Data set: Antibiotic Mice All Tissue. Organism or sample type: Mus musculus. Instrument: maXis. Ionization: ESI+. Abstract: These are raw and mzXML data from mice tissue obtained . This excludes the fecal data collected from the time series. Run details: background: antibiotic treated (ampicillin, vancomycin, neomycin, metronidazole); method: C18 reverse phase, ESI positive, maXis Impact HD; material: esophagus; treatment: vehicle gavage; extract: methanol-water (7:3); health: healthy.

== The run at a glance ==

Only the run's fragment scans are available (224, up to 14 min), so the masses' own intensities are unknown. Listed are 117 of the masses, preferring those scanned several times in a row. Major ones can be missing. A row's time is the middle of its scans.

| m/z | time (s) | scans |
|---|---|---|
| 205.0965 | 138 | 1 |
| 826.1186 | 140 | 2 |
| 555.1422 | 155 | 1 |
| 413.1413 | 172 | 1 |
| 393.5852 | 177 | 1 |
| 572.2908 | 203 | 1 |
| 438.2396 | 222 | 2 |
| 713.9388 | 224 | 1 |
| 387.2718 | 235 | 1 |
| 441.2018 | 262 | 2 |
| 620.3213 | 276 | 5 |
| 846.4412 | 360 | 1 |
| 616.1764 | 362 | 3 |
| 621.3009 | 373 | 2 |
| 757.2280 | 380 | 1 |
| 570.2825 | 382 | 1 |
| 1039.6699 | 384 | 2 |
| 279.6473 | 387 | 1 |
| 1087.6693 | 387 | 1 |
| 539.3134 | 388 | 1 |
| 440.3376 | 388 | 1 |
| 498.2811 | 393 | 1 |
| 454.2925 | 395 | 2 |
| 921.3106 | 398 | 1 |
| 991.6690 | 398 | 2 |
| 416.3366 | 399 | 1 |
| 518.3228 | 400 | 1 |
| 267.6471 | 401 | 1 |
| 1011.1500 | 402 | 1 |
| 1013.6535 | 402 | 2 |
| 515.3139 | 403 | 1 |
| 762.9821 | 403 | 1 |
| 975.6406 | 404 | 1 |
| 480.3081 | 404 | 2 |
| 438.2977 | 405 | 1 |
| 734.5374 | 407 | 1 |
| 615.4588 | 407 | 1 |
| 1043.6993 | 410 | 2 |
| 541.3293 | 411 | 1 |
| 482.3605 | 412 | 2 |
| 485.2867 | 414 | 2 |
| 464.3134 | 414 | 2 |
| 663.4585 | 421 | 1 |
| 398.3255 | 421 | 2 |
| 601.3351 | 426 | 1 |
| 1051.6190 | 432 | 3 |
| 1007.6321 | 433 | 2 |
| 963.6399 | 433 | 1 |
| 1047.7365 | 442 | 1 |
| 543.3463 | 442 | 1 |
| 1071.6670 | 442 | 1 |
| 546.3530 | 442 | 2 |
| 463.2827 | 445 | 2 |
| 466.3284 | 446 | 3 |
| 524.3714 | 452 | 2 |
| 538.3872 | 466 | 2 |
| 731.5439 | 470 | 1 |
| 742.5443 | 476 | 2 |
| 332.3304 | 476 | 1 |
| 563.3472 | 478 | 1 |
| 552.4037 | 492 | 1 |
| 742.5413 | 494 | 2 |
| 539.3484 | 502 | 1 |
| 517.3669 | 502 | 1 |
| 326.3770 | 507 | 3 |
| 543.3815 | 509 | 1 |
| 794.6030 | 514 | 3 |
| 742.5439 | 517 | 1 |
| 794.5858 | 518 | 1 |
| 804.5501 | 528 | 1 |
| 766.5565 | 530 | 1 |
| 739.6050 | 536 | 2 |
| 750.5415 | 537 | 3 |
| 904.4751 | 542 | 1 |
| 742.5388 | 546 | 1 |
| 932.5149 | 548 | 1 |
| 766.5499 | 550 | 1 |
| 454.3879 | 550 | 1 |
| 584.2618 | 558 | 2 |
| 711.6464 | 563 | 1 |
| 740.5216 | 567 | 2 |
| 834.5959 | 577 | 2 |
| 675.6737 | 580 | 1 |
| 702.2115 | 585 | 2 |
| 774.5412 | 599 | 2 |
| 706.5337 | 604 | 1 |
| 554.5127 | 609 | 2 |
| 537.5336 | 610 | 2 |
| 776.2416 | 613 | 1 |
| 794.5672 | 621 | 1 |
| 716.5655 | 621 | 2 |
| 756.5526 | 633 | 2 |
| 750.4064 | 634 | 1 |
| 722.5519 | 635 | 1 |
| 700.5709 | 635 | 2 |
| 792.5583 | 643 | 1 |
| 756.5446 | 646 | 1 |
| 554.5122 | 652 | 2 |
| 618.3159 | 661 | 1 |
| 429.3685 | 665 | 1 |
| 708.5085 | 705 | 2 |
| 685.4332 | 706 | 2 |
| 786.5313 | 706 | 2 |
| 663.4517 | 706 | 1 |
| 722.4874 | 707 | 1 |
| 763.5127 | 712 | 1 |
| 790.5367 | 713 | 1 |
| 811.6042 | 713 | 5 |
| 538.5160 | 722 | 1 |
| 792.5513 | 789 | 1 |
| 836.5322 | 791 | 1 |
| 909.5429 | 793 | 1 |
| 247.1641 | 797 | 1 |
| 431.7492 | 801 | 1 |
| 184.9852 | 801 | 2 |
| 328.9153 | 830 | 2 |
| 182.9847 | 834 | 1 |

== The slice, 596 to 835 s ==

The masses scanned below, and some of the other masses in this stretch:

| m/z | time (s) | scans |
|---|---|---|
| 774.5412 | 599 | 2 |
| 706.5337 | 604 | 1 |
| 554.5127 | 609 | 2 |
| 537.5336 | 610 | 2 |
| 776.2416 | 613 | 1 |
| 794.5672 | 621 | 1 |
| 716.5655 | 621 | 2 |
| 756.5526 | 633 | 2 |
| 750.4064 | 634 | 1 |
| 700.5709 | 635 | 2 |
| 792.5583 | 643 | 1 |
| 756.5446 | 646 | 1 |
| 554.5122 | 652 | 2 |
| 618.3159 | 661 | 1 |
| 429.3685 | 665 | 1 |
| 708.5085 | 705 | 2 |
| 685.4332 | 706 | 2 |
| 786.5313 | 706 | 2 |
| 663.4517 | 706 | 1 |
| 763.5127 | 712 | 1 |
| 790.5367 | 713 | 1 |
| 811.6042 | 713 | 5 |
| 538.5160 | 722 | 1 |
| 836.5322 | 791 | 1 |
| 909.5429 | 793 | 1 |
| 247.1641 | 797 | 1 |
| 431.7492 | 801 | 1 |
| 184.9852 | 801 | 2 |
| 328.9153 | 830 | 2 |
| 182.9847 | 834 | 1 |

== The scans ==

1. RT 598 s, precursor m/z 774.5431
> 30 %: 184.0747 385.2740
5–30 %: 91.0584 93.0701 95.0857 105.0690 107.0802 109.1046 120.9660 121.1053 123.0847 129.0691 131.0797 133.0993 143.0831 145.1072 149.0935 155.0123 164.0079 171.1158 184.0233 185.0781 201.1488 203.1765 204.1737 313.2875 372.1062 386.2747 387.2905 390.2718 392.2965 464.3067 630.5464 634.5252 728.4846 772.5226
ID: Composition C45H77NO7P+; not identified further.
Peak assignments:
- 93.0701: C7H9+
- 95.0857: C7H11+
- 105.0690: C8H9+
- 129.0691: C10H9+
- 171.1158: C13H15+
- 201.1488: C11H21O3+
- 204.1737: C14H22N+
- 313.2875: C23H37+
- 385.2740: C25H37O3+

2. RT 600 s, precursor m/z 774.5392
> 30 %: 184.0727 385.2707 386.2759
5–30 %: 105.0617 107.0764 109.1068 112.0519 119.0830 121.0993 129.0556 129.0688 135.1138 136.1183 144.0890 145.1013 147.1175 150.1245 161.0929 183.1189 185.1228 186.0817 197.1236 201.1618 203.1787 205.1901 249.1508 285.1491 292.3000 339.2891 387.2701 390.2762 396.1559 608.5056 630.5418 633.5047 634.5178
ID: Composition C45H77NO7P+; not identified further.
Peak assignments:
- 129.0688: C10H9+
- 145.1013: C11H13+
- 201.1618: C15H21+
- 203.1787: C15H23+
- 285.1491: C18H21O3+
- 292.3000: C20H38N+
- 339.2891: C21H39O3+
- 630.5418: C40H72NO4+ (loss of C5H5O3P)

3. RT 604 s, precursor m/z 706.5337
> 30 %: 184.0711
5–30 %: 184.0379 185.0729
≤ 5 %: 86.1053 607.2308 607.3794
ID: [M+H]+ of PC 30:0, C38H76NO8P (rule-based lipid annotation).
Peak assignments:
- 184.0379: C11H6NO2+

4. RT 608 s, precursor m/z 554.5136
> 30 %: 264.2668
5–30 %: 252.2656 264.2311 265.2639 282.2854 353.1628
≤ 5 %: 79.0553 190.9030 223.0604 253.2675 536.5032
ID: Likely formula C34H67NO4 ([M+H]+, ion C34H68NO4+). A better scan would help confirm this.
Peak assignments:
- 264.2311: C17H30NO+
- 264.2668: C18H34N+
- 536.5032: C34H66NO3+ (loss of H2O)

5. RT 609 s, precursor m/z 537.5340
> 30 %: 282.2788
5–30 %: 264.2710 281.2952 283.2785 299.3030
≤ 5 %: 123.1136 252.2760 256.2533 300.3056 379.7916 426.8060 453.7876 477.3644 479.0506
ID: Likely formula C34H68N2O2 ([M+H]+, ion C34H69N2O2+). A better scan would help confirm this.
Peak assignments:
- 281.2952: C18H37N2+
- 282.2788: C18H36NO+
- 299.3030: C18H39N2O+
Structure candidates for C34H68N2O2 [M+H]+, most likely first:
- N-[2-(hexadecanoylamino)ethyl]hexadecanamide, CCCCCCCCCCCCCCCC(=O)NCCNC(=O)CCCCCCCCCCCCCCC, p=45%
- not listed, p=55%

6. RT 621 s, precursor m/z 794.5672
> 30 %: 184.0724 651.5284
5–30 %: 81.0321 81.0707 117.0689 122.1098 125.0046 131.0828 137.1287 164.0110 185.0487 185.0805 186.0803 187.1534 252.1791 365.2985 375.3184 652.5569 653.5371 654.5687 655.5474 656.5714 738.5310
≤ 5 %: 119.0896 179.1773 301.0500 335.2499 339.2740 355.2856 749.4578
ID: Composition C45H81NO8P+; not identified further. Class: Glycerophospholipids.
Peak assignments:
- 117.0689: C9H9+
- 164.0110: C4H7NO4P+
- 185.0805: C9H13O4+
- 252.1791: C11H26NO5+

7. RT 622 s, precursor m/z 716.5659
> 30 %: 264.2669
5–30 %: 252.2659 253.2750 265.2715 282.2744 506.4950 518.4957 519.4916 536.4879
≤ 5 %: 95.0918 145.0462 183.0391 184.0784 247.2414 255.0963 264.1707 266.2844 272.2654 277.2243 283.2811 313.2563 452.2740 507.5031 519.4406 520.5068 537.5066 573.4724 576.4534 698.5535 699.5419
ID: Likely the lipid HexCer 34:1;O3 (C40H77NO9, [M+H]+). A better scan would help confirm this.
Peak assignments:
- 264.2669: C18H34N+
- 519.4916: C38H63+
- 698.5535: C40H76NO8+ (loss of H2O)

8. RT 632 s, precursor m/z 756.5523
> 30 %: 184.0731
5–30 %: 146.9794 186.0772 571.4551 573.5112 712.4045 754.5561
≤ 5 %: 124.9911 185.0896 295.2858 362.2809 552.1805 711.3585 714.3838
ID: Lipid PC 34:3 (C42H78NO8P, [M+H]+); chains and positions are not fixed.

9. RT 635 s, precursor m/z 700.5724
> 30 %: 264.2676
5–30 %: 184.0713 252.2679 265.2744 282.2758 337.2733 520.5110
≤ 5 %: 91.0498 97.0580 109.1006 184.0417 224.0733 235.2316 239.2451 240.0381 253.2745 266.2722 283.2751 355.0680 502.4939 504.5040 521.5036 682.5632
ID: HexCer 18:1;O2/16:0, C40H77NO8, [M+H]+; hexosylceramide by its class-specific fragments. Double-bond positions are not determined.
Peak assignments:
- 252.2679: C17H34N+
- 264.2676: C18H34N+
- 337.2733: C21H37O3+

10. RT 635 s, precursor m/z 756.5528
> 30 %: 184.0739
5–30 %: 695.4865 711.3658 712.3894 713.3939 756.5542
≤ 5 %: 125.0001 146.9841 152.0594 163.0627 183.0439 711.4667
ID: Likely formula C42H78NO8P ([M+H]+, ion C42H79NO8P+).
Peak assignments:
- 125.0001: C2H6O4P+
- 146.9841: C4H4O4P+
- 756.5542: precursor

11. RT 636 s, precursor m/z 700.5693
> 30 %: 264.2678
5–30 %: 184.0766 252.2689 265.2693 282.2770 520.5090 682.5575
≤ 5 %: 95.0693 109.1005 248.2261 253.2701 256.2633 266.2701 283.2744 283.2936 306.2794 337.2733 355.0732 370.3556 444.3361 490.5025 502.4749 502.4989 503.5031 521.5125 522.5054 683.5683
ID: HexCer 18:1;O2/16:0, C40H77NO8, [M+H]+; hexosylceramide by its class-specific fragments. Double-bond positions are not determined.
Peak assignments:
- 252.2689: C17H34N+
- 264.2678: C18H34N+
- 282.2770: C18H36NO+
- 520.5090: C34H66NO2+ (loss of C6H12O6)
- 682.5575: C40H76NO7+ (loss of H2O)

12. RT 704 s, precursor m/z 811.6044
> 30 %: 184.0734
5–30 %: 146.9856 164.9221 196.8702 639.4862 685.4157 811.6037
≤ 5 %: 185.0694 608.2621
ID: A weak lead: PC 38:4, C46H84NO8P, [M+H]+. What was isolated is the M+1 isotope of that ion.

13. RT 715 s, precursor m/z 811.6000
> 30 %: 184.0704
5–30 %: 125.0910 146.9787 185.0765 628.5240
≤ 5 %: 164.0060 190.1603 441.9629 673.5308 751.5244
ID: Best ion formula, uncertain: C46H85NO8P+. What was isolated is the M+1 isotope of that ion.

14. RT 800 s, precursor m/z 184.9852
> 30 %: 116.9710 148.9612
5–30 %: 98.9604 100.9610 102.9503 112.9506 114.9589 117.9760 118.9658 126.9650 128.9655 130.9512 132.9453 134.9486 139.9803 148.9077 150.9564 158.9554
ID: Reads as inorganic or metal-containing ion.

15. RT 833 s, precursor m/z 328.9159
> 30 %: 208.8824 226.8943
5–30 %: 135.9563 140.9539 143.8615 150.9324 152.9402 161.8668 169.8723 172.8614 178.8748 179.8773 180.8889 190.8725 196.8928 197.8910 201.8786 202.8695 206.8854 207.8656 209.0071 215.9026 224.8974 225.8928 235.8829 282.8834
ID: Reads as inorganic or metal-containing ion.

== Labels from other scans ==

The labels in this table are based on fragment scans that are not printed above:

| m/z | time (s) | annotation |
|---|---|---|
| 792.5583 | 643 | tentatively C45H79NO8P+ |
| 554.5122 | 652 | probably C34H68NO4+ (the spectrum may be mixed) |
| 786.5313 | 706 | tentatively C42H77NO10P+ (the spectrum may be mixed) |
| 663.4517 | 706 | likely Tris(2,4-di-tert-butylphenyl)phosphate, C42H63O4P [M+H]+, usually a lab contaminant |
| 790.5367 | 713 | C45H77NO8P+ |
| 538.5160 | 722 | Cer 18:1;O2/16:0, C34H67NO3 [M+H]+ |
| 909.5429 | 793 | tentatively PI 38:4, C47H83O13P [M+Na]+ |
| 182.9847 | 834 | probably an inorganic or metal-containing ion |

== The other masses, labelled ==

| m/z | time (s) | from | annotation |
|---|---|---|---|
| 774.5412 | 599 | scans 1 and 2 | C45H77NO7P+ |
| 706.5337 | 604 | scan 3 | PC 30:0, C38H76NO8P [M+H]+ |
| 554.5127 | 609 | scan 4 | probably C34H67NO4 [M+H]+ |
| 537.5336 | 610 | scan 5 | probably C34H68N2O2 [M+H]+ |
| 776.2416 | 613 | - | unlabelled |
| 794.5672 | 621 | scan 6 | C45H81NO8P+ |
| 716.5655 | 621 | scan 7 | likely HexCer 34:1;O3, C40H77NO9 [M+H]+ |
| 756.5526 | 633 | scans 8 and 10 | PC 34:3, C42H78NO8P [M+H]+ |
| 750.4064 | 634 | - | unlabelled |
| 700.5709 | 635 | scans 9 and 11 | HexCer 18:1;O2/16:0, C40H77NO8 [M+H]+ |
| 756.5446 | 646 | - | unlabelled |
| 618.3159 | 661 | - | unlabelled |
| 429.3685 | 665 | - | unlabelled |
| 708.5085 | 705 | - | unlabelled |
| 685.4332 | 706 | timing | probably [M+Na]+ of the molecule that gives 663.4517 (likely Tris(2,4-di-tert-butylphenyl)phosphate), usually a lab contaminant |
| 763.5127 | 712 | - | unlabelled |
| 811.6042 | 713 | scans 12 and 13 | perhaps an isotope peak of C46H85NO8P+ |
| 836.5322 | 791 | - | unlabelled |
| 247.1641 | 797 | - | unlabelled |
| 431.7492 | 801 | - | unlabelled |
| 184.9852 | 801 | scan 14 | probably an inorganic or metal-containing ion |
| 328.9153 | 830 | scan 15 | probably an inorganic or metal-containing ion |

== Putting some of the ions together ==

- At 706 s, 2 masses probably come from one molecule, likely Tris(2,4-di-tert-butylphenyl)phosphate (C42H63O4P), usually a lab contaminant: 663.4517 [M+H]+ and 685.4332 [M+Na]+.